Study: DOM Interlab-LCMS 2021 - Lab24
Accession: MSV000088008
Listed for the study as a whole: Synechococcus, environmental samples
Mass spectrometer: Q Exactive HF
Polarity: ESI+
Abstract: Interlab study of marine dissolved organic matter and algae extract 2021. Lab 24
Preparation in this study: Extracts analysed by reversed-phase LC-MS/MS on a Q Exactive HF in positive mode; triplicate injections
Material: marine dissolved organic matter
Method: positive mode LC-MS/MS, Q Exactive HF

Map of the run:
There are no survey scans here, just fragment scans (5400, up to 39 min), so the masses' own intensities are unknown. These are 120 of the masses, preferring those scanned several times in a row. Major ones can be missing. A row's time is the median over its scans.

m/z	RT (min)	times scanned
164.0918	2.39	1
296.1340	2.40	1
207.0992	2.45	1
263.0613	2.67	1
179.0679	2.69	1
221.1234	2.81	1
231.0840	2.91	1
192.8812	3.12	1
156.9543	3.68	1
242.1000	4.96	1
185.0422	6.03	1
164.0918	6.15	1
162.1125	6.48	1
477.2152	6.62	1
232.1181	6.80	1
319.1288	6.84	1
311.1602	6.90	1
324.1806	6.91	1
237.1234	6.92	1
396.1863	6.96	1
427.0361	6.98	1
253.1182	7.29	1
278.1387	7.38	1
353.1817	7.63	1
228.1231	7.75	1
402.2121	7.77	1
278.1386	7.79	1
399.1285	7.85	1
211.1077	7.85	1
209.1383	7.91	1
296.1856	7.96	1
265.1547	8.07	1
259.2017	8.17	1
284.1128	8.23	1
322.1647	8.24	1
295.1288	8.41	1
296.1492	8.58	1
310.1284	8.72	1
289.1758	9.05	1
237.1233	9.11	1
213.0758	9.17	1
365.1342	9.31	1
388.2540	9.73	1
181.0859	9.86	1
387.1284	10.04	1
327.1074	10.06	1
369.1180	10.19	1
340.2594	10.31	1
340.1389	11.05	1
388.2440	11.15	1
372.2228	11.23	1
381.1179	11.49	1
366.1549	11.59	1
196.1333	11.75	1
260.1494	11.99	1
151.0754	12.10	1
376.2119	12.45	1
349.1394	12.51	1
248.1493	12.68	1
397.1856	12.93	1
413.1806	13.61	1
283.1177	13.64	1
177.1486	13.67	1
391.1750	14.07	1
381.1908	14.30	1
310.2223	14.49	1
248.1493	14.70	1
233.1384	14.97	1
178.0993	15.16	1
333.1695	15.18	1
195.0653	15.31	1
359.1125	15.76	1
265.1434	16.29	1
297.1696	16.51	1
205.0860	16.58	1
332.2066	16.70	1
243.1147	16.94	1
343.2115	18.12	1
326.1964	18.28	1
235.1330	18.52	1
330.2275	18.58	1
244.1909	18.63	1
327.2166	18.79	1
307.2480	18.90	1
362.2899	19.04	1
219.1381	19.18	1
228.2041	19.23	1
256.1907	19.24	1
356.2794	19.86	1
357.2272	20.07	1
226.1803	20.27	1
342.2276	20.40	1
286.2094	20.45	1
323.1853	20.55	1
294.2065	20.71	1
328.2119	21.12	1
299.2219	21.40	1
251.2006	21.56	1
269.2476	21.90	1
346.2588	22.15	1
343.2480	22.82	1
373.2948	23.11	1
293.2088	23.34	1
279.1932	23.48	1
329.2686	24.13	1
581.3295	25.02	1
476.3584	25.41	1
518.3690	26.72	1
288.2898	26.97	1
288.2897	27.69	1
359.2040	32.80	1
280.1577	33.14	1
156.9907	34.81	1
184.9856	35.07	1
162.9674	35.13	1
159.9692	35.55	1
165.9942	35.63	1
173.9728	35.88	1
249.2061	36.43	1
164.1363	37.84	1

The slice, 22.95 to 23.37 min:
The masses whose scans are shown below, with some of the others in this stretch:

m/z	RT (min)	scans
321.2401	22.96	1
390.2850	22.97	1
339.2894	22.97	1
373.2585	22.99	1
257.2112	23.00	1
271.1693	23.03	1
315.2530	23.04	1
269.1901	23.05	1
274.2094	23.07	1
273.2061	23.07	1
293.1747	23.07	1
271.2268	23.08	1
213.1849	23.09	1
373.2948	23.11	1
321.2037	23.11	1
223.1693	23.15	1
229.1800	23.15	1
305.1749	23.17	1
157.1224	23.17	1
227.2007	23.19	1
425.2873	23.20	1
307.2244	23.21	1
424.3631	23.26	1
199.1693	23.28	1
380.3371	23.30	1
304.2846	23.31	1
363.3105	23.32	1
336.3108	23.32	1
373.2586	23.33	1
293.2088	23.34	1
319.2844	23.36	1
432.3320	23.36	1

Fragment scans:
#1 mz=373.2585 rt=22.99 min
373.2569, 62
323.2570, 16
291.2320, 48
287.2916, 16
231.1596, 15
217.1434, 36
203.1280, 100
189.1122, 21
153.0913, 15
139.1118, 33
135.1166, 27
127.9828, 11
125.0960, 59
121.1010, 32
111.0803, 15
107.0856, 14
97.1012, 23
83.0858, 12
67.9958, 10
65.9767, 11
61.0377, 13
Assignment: Tentative composition C20H37O6+.
Peak formulas, by exact mass: 373.2569 = precursor | 291.2320 = C19H31O2+ | 231.1596 = C12H23O4+ | 217.1434 = C11H21O4+ | 203.1280 = C10H19O4+ | 189.1122 = C9H17O4+ | 153.0913 = C9H13O2+ | 139.1118 = C9H15O+ | 135.1166 = C10H15+ | 125.0960 = C8H13O+ | 121.1010 = C9H13+ | 111.0803 = C7H11O+ | 107.0856 = C8H11+ | 97.1012 = C7H13+ | 83.0858 = C6H11+

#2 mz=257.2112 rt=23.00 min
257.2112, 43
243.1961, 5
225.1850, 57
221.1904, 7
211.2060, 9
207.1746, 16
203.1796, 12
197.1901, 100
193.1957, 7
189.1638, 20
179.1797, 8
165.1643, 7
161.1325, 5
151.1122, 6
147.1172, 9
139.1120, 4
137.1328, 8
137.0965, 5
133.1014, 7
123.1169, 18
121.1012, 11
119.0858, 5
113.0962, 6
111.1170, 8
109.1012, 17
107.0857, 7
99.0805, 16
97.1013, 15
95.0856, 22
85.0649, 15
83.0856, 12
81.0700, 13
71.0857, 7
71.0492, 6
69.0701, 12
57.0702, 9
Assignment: Composition C15H29O3+; not identified further.
Peak formulas, by exact mass: 257.2112 = precursor | 243.1961 = C14H27O3+ (loss of CH2) | 225.1850 = C14H25O2+ (loss of CH4O) | 221.1904 = C15H25O+ (loss of 2 H2O) | 211.2060 = C14H27O+ (loss of CH2O2) | 207.1746 = C14H23O+ | 203.1796 = C15H23+ (loss of 3 H2O) | 197.1901 = C13H25O+ (loss of C2H4O2) | 193.1957 = C14H25+ (loss of CH2O2 + H2O) | 189.1638 = C14H21+ | 179.1797 = C13H23+ (loss of C2H6O3) | 165.1643 = C12H21+ (loss of C3H8O3) | 161.1325 = C12H17+ | 139.1120 = C9H15O+ | 137.1328 = C10H17+ | 137.0965 = C9H13O+ | 133.1014 = C10H13+ | 123.1169 = C9H15+ | 121.1012 = C9H13+ | 119.0858 = C9H11+ | 113.0962 = C7H13O+ | 111.1170 = C8H15+ | 109.1012 = C8H13+ | 107.0857 = C8H11+ | 99.0805 = C6H11O+ | 97.1013 = C7H13+ | 95.0856 = C7H11+ | 85.0649 = C5H9O+ | 83.0856 = C6H11+ | 81.0700 = C6H9+ | 71.0857 = C5H11+ | 71.0492 = C4H7O+ | 69.0701 = C5H9+ | 57.0702 = C4H9+

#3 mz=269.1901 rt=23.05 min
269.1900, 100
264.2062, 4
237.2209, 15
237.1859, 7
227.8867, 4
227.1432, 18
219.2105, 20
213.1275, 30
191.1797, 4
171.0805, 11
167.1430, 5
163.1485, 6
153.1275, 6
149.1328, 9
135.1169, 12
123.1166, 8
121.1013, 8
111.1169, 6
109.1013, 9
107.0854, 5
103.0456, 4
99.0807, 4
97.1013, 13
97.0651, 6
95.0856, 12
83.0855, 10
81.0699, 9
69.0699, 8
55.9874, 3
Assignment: Composition C19H25O+; not identified further. A better scan would help confirm this.
Peak formulas, by exact mass: 269.1900 = precursor | 227.1432 = C16H19O+ (loss of C3H6) | 213.1275 = C15H17O+ (loss of C4H8) | 171.0805 = C12H11O+ (loss of C7H14) | 167.1430 = C11H19O+ | 163.1485 = C12H19+ | 153.1275 = C10H17O+ | 149.1328 = C11H17+ | 135.1169 = C10H15+ | 123.1166 = C9H15+ | 121.1013 = C9H13+ | 111.1169 = C8H15+ | 109.1013 = C8H13+ | 107.0854 = C8H11+ | 99.0807 = C6H11O+ | 97.1013 = C7H13+ | 97.0651 = C6H9O+ | 95.0856 = C7H11+ | 83.0855 = C6H11+ | 81.0699 = C6H9+ | 69.0699 = C5H9+

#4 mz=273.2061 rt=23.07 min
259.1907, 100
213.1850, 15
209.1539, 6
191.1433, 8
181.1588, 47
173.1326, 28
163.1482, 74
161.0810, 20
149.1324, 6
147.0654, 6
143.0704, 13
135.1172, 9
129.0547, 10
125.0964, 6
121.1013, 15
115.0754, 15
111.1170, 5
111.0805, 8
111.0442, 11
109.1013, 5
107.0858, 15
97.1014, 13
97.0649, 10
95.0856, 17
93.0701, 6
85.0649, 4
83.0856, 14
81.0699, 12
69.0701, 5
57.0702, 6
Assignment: Ion C15H29O4+, likely [M+H]+ of C15H28O4; structure open. Likely class: Fatty Acyls.
Peak formulas, by exact mass: 259.1907 = C14H27O4+ (loss of CH2) | 213.1850 = C13H25O2+ (loss of C2H4O2) | 209.1539 = C13H21O2+ | 191.1433 = C13H19O+ | 181.1588 = C12H21O+ (loss of C3H8O3) | 173.1326 = C13H17+ | 163.1482 = C12H19+ | 161.0810 = C7H13O4+ | 149.1324 = C11H17+ | 147.0654 = C6H11O4+ | 143.0704 = C7H11O3+ | 135.1172 = C10H15+ | 129.0547 = C6H9O3+ | 125.0964 = C8H13O+ | 121.1013 = C9H13+ | 115.0754 = C6H11O2+ | 111.1170 = C8H15+ | 111.0805 = C7H11O+ | 111.0442 = C6H7O2+ | 109.1013 = C8H13+ | 107.0858 = C8H11+ | 97.1014 = C7H13+ | 97.0649 = C6H9O+ | 95.0856 = C7H11+ | 93.0701 = C7H9+ | 85.0649 = C5H9O+ | 83.0856 = C6H11+ | 81.0699 = C6H9+ | 69.0701 = C5H9+ | 57.0702 = C4H9+

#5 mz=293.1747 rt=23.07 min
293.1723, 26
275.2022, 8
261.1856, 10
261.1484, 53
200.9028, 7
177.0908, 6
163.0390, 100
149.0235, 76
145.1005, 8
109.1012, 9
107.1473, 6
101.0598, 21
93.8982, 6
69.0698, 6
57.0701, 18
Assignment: Ion C17H25O4+, likely [M+H]+ of C17H24O4; structure open. Likely class: Benzene and substituted derivatives.
Peak formulas, by exact mass: 293.1723 = precursor | 261.1484 = C16H21O3+ (loss of CH4O) | 177.0908 = C11H13O2+ | 163.0390 = C9H7O3+ | 149.0235 = C8H5O3+ | 145.1005 = C11H13+ | 109.1012 = C8H13+ | 101.0598 = C5H9O2+ | 69.0698 = C5H9+ | 57.0701 = C4H9+

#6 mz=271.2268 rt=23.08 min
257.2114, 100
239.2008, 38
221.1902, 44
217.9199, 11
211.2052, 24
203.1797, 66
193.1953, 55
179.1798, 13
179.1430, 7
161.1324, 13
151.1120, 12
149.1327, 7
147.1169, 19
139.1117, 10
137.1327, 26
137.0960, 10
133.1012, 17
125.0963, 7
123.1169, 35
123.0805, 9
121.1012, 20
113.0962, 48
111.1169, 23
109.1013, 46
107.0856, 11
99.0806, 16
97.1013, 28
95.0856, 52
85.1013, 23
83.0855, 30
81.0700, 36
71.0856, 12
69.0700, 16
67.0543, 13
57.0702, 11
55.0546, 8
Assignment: Composition C16H31O3+; not identified further. Likely class: Fatty Acyls.
Peak formulas, by exact mass: 257.2114 = C15H29O3+ (loss of CH2) | 239.2008 = C15H27O2+ (loss of CH4O) | 221.1902 = C15H25O+ | 211.2052 = C14H27O+ (loss of C2H4O2) | 203.1797 = C15H23+ | 193.1953 = C14H25+ (loss of C2H6O3) | 179.1798 = C13H23+ (loss of C3H8O3) | 149.1327 = C11H17+ | 147.1169 = C11H15+ | 139.1117 = C9H15O+ | 137.1327 = C10H17+ | 137.0960 = C9H13O+ | 133.1012 = C10H13+ | 125.0963 = C8H13O+ | 123.1169 = C9H15+ | 123.0805 = C8H11O+ | 121.1012 = C9H13+ | 113.0962 = C7H13O+ | 111.1169 = C8H15+ | 109.1013 = C8H13+ | 107.0856 = C8H11+ | 99.0806 = C6H11O+ | 97.1013 = C7H13+ | 95.0856 = C7H11+ | 85.1013 = C6H13+ | 83.0855 = C6H11+ | 81.0700 = C6H9+ | 71.0856 = C5H11+ | 69.0700 = C5H9+ | 67.0543 = C5H7+ | 57.0702 = C4H9+ | 55.0546 = C4H7+

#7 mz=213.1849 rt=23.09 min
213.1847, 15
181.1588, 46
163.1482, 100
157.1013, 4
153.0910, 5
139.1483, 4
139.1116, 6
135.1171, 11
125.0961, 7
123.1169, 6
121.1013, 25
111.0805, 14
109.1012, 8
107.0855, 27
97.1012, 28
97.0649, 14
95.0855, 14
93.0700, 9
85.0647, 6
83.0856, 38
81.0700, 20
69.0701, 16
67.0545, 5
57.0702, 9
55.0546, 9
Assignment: Composition C13H25O2+; not identified further.
Candidates for C13H26O3 [M+H-H2O]+, with the chance of each: methyl 5-hydroxydodecanoate, CCCCCCCC(O)CCCC(=O)OC (0.07) | methyl 10-hydroxydodecanoate, CCC(O)CCCCCCCCC(=O)OC (0.05) | methyl 4-hydroxydodecanoate, CCCCCCCCC(O)CCC(=O)OC (0.03) | not listed (0.85)
Peak formulas, by exact mass: 213.1847 = precursor | 181.1588 = C12H21O+ (loss of CH4O) | 163.1482 = C12H19+ | 139.1483 = C10H19+ (loss of C3H6O2) | 139.1116 = C9H15O+ (loss of C4H10O) | 135.1171 = C10H15+ | 125.0961 = C8H13O+ (loss of C5H12O) | 123.1169 = C9H15+ (loss of C4H10O2) | 111.0805 = C7H11O+ | 109.1012 = C8H13+ | 107.0855 = C8H11+ | 97.1012 = C7H13+ | 97.0649 = C6H9O+ | 95.0855 = C7H11+ | 93.0700 = C7H9+ | 85.0647 = C5H9O+ | 83.0856 = C6H11+ | 81.0700 = C6H9+ | 69.0701 = C5H9+ | 67.0545 = C5H7+ | 57.0702 = C4H9+ | 55.0546 = C4H7+

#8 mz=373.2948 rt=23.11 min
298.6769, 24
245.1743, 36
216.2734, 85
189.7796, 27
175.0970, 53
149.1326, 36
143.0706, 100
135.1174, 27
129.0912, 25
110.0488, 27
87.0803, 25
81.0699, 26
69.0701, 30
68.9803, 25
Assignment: Fragments with one fitting formula: 149.1326 C11H17+, 143.0706 C7H11O3+, 129.0912 C7H13O2+, 87.0803 C5H11O+, 81.0699 C6H9+, 69.0701 C5H9+. No formula scored well. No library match.

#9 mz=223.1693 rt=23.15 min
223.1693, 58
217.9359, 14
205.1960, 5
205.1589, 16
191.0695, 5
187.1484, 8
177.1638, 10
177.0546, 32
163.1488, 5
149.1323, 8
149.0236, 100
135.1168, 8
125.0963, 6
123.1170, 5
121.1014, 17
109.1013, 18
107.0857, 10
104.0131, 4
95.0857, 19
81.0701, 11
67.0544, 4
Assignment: Composition C14H23O2+; not identified further.

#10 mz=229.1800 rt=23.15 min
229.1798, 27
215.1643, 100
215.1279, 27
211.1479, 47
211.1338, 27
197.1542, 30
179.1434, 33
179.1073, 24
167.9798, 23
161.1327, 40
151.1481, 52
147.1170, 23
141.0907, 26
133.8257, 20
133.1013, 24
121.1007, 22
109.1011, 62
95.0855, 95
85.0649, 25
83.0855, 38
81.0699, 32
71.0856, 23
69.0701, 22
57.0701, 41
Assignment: Ion C13H25O3+, likely [M+H]+ of C13H24O3; structure open.
Peak formulas, by exact mass: 229.1798 = precursor | 215.1643 = C12H23O3+ (loss of CH2) | 197.1542 = C12H21O2+ (loss of CH4O) | 179.1434 = C12H19O+ | 161.1327 = C12H17+ | 151.1481 = C11H19+ (loss of C2H6O3) | 147.1170 = C11H15+ | 141.0907 = C8H13O2+ (loss of C5H12O) | 133.1013 = C10H13+ | 121.1007 = C9H13+ | 109.1011 = C8H13+ | 95.0855 = C7H11+ | 85.0649 = C5H9O+ | 83.0855 = C6H11+ | 81.0699 = C6H9+ | 71.0856 = C5H11+ | 69.0701 = C5H9+ | 57.0701 = C4H9+

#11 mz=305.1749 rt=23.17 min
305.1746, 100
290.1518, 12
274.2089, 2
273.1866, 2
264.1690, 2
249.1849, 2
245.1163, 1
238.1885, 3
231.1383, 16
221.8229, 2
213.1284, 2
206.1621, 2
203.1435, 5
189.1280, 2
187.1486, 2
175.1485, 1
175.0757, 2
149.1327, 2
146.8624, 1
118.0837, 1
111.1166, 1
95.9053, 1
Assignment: Composition C18H25O4+; not identified further.
Peak formulas, by exact mass: 305.1746 = precursor | 290.1518 = C17H22O4+• | 249.1849 = C16H25O2+ (loss of C2O2) | 231.1383 = C15H19O2+ (loss of C3H6O2) | 213.1284 = C15H17O+ (loss of C3H8O3) | 203.1435 = C14H19O+ | 189.1280 = C13H17O+ | 187.1486 = C14H19+ | 175.1485 = C13H19+ | 175.0757 = C11H11O2+ | 149.1327 = C11H17+ | 111.1166 = C8H15+

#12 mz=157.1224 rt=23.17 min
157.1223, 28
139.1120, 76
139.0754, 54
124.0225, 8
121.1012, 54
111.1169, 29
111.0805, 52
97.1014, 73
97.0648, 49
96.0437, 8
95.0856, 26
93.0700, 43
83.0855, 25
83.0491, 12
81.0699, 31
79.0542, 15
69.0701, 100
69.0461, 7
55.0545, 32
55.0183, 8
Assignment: Ion C9H17O2+, likely [M+H]+ of C9H16O2; structure open. Likely class: Lactones.
Candidates for C9H16O2 [M+H]+, with the chance of each: Hept-trans-2-en-1-yl acetate, CCCCC=CCOC(C)=O (0.03) | hex-2-en-1-yl propanoate, CCCC=CCOC(=O)CC (0.03) | Delta-nonalactone, CCCCC1CCCC(=O)O1 (0.03) | Allyl hexanoate, C=CCOC(=O)CCCCC (0.03) | not listed (0.88)
Peak formulas, by exact mass: 157.1223 = precursor | 139.1120 = C9H15O+ (loss of H2O) | 121.1012 = C9H13+ (loss of 2 H2O) | 111.1169 = C8H15+ (loss of CH2O2) | 111.0805 = C7H11O+ (loss of C2H6O) | 97.1014 = C7H13+ (loss of C2H4O2) | 97.0648 = C6H9O+ (loss of C3H8O) | 95.0856 = C7H11+ (loss of C2H6O2) | 93.0700 = C7H9+ | 83.0855 = C6H11+ (loss of C3H6O2) | 83.0491 = C5H7O+ (loss of C4H10O) | 81.0699 = C6H9+ (loss of C3H8O2) | 79.0542 = C6H7+ | 69.0701 = C5H9+ (loss of C4H8O2) | 55.0545 = C4H7+ | 55.0183 = C3H3O+

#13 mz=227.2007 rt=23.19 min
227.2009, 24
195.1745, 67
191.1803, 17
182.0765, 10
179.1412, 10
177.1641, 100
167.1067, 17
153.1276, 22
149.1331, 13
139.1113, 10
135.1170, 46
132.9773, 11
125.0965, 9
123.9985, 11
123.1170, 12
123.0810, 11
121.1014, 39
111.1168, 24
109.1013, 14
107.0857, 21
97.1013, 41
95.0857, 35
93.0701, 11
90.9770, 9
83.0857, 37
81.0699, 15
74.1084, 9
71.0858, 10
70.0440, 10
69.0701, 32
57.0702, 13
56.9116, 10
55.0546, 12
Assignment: Composition C14H27O2+; not identified further. Likely class: Fatty Acyls.
Peak formulas, by exact mass: 227.2009 = precursor | 195.1745 = C13H23O+ (loss of CH4O) | 191.1803 = C14H23+ (loss of 2 H2O) | 177.1641 = C13H21+ | 153.1276 = C10H17O+ (loss of C4H10O) | 149.1331 = C11H17+ | 139.1113 = C9H15O+ (loss of C5H12O) | 125.0965 = C8H13O+ | 123.1170 = C9H15+ | 123.0810 = C8H11O+ | 121.1014 = C9H13+ | 111.1168 = C8H15+ | 109.1013 = C8H13+ | 107.0857 = C8H11+ | 97.1013 = C7H13+ | 95.0857 = C7H11+ | 93.0701 = C7H9+ | 83.0857 = C6H11+ | 81.0699 = C6H9+ | 71.0858 = C5H11+ | 69.0701 = C5H9+ | 57.0702 = C4H9+ | 55.0546 = C4H7+

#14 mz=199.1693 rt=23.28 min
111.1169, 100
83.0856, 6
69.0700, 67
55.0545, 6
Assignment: Ion C12H23O2+, likely [M+H]+ of C12H22O2; structure open.
Peak formulas, by exact mass: 111.1169 = C8H15+ (loss of C4H8O2) | 83.0856 = C6H11+ | 69.0700 = C5H9+ | 55.0545 = C4H7+

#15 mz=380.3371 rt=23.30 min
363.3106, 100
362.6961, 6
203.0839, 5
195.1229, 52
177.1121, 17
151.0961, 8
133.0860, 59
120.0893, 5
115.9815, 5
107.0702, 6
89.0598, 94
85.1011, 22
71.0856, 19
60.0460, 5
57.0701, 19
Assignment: [M+NH4]+ of C20H42O5; probably 3,6,9,12-Tetraoxatetracosan-1-ol, CCCCCCCCCCCCOCCOCCOCCOCCO or a near isomer. Likely class: Organooxygen compounds.
Peak formulas, by exact mass: 363.3106 = C20H43O5+ (loss of NH3) | 195.1229 = C8H19O5+ | 151.0961 = C6H15O4+ | 107.0702 = C4H11O3+ | 85.1011 = C6H13+ | 71.0856 = C5H11+ | 57.0701 = C4H9+

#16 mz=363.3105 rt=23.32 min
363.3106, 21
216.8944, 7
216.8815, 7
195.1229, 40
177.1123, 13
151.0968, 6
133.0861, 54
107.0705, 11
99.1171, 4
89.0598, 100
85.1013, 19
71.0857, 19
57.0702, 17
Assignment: Comes out with scan 15, and the two masses fit one molecule, C20H42O5, as [M+NH4]+ there and [M+H]+ here. Level 3: C20H42O5 | [M+H]+ | 3,6,9,12-Tetraoxatetracosan-1-ol or isomer | CCCCCCCCCCCCOCCOCCOCCOCCO Branching and double-bond position are not determined by this spectrum.
Peak formulas, by exact mass: 363.3106 = precursor | 195.1229 = C8H19O5+ | 151.0968 = C6H15O4+ | 107.0705 = C4H11O3+ | 99.1171 = C7H15+ | 85.1013 = C6H13+ | 71.0857 = C5H11+ | 57.0702 = C4H9+

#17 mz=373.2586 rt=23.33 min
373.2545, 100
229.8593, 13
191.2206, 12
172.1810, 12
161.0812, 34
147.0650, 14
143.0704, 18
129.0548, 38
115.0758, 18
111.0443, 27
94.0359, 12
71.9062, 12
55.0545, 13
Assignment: Tentative composition C20H37O6+.
Peak formulas, by exact mass: 373.2545 = precursor | 161.0812 = C7H13O4+ | 147.0650 = C6H11O4+ | 143.0704 = C7H11O3+ | 129.0548 = C6H9O3+ | 115.0758 = C6H11O2+ | 111.0443 = C6H7O2+ | 55.0545 = C4H7+

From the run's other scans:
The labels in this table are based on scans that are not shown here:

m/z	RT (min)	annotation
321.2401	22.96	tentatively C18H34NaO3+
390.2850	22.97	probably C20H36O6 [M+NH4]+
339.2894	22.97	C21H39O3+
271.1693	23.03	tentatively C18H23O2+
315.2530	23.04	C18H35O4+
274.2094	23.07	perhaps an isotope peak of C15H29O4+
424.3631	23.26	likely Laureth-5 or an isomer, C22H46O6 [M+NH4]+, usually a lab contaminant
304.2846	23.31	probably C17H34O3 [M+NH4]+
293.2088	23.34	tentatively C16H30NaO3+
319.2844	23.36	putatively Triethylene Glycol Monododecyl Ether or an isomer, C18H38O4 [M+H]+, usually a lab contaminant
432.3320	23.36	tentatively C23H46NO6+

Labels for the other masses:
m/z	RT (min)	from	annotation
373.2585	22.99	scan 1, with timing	probably [M+H]+ of the molecule that gives 390.2850 (C20H36O6)
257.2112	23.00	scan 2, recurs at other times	C15H29O3+ (perhaps background, or a peak's tail)
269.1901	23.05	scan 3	probably C19H25O+
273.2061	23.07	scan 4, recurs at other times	probably C15H28O4 [M+H]+ (perhaps background, or a peak's tail)
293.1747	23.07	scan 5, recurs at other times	probably C17H24O4 [M+H]+ (perhaps background, or a peak's tail)
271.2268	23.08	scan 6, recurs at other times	C16H31O3+ (perhaps background, or a peak's tail)
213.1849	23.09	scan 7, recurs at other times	C13H25O2+ (perhaps background, or a peak's tail)
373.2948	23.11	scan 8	unknown
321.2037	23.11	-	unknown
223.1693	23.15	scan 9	probably C14H23O2+
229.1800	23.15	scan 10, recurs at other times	probably C13H24O3 [M+H]+ (perhaps background, or a peak's tail)
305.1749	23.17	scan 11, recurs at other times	C18H25O4+ (perhaps background, or a peak's tail)
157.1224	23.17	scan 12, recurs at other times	probably C9H16O2 [M+H]+ (perhaps background, or a peak's tail)
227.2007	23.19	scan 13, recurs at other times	C14H27O2+ (perhaps background, or a peak's tail)
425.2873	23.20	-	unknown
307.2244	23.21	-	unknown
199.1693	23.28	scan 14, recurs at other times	probably C12H22O2 [M+H]+ (perhaps background, or a peak's tail)
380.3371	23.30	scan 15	likely 3,6,9,12-Tetraoxatetracosan-1-ol or an isomer, C20H42O5 [M+NH4]+, usually a lab contaminant
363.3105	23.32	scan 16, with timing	probably [M+H]+ of the molecule that gives 380.3371 (likely 3,6,9,12-Tetraoxatetracosan-1-ol or an isomer), usually a lab contaminant
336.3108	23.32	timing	probably [M+NH4]+ of the molecule that gives 319.2844 (putatively Triethylene Glycol Monododecyl Ether or an isomer), usually a lab contaminant
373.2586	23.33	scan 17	tentatively C20H37O6+

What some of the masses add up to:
- At 22.97 min, 2 masses probably come from one molecule, C20H36O6: 390.2850 [M+NH4]+ and 373.2585 [M+H]+.
- At 23.30 min, 2 masses probably come from one molecule, likely 3,6,9,12-Tetraoxatetracosan-1-ol or an isomer (C20H42O5), usually a lab contaminant: 380.3371 [M+NH4]+ and 363.3105 [M+H]+.
- At 23.36 min, 2 masses probably come from one molecule, putatively Triethylene Glycol Monododecyl Ether or an isomer (C18H38O4), usually a lab contaminant: 319.2844 [M+H]+ and 336.3108 [M+NH4]+.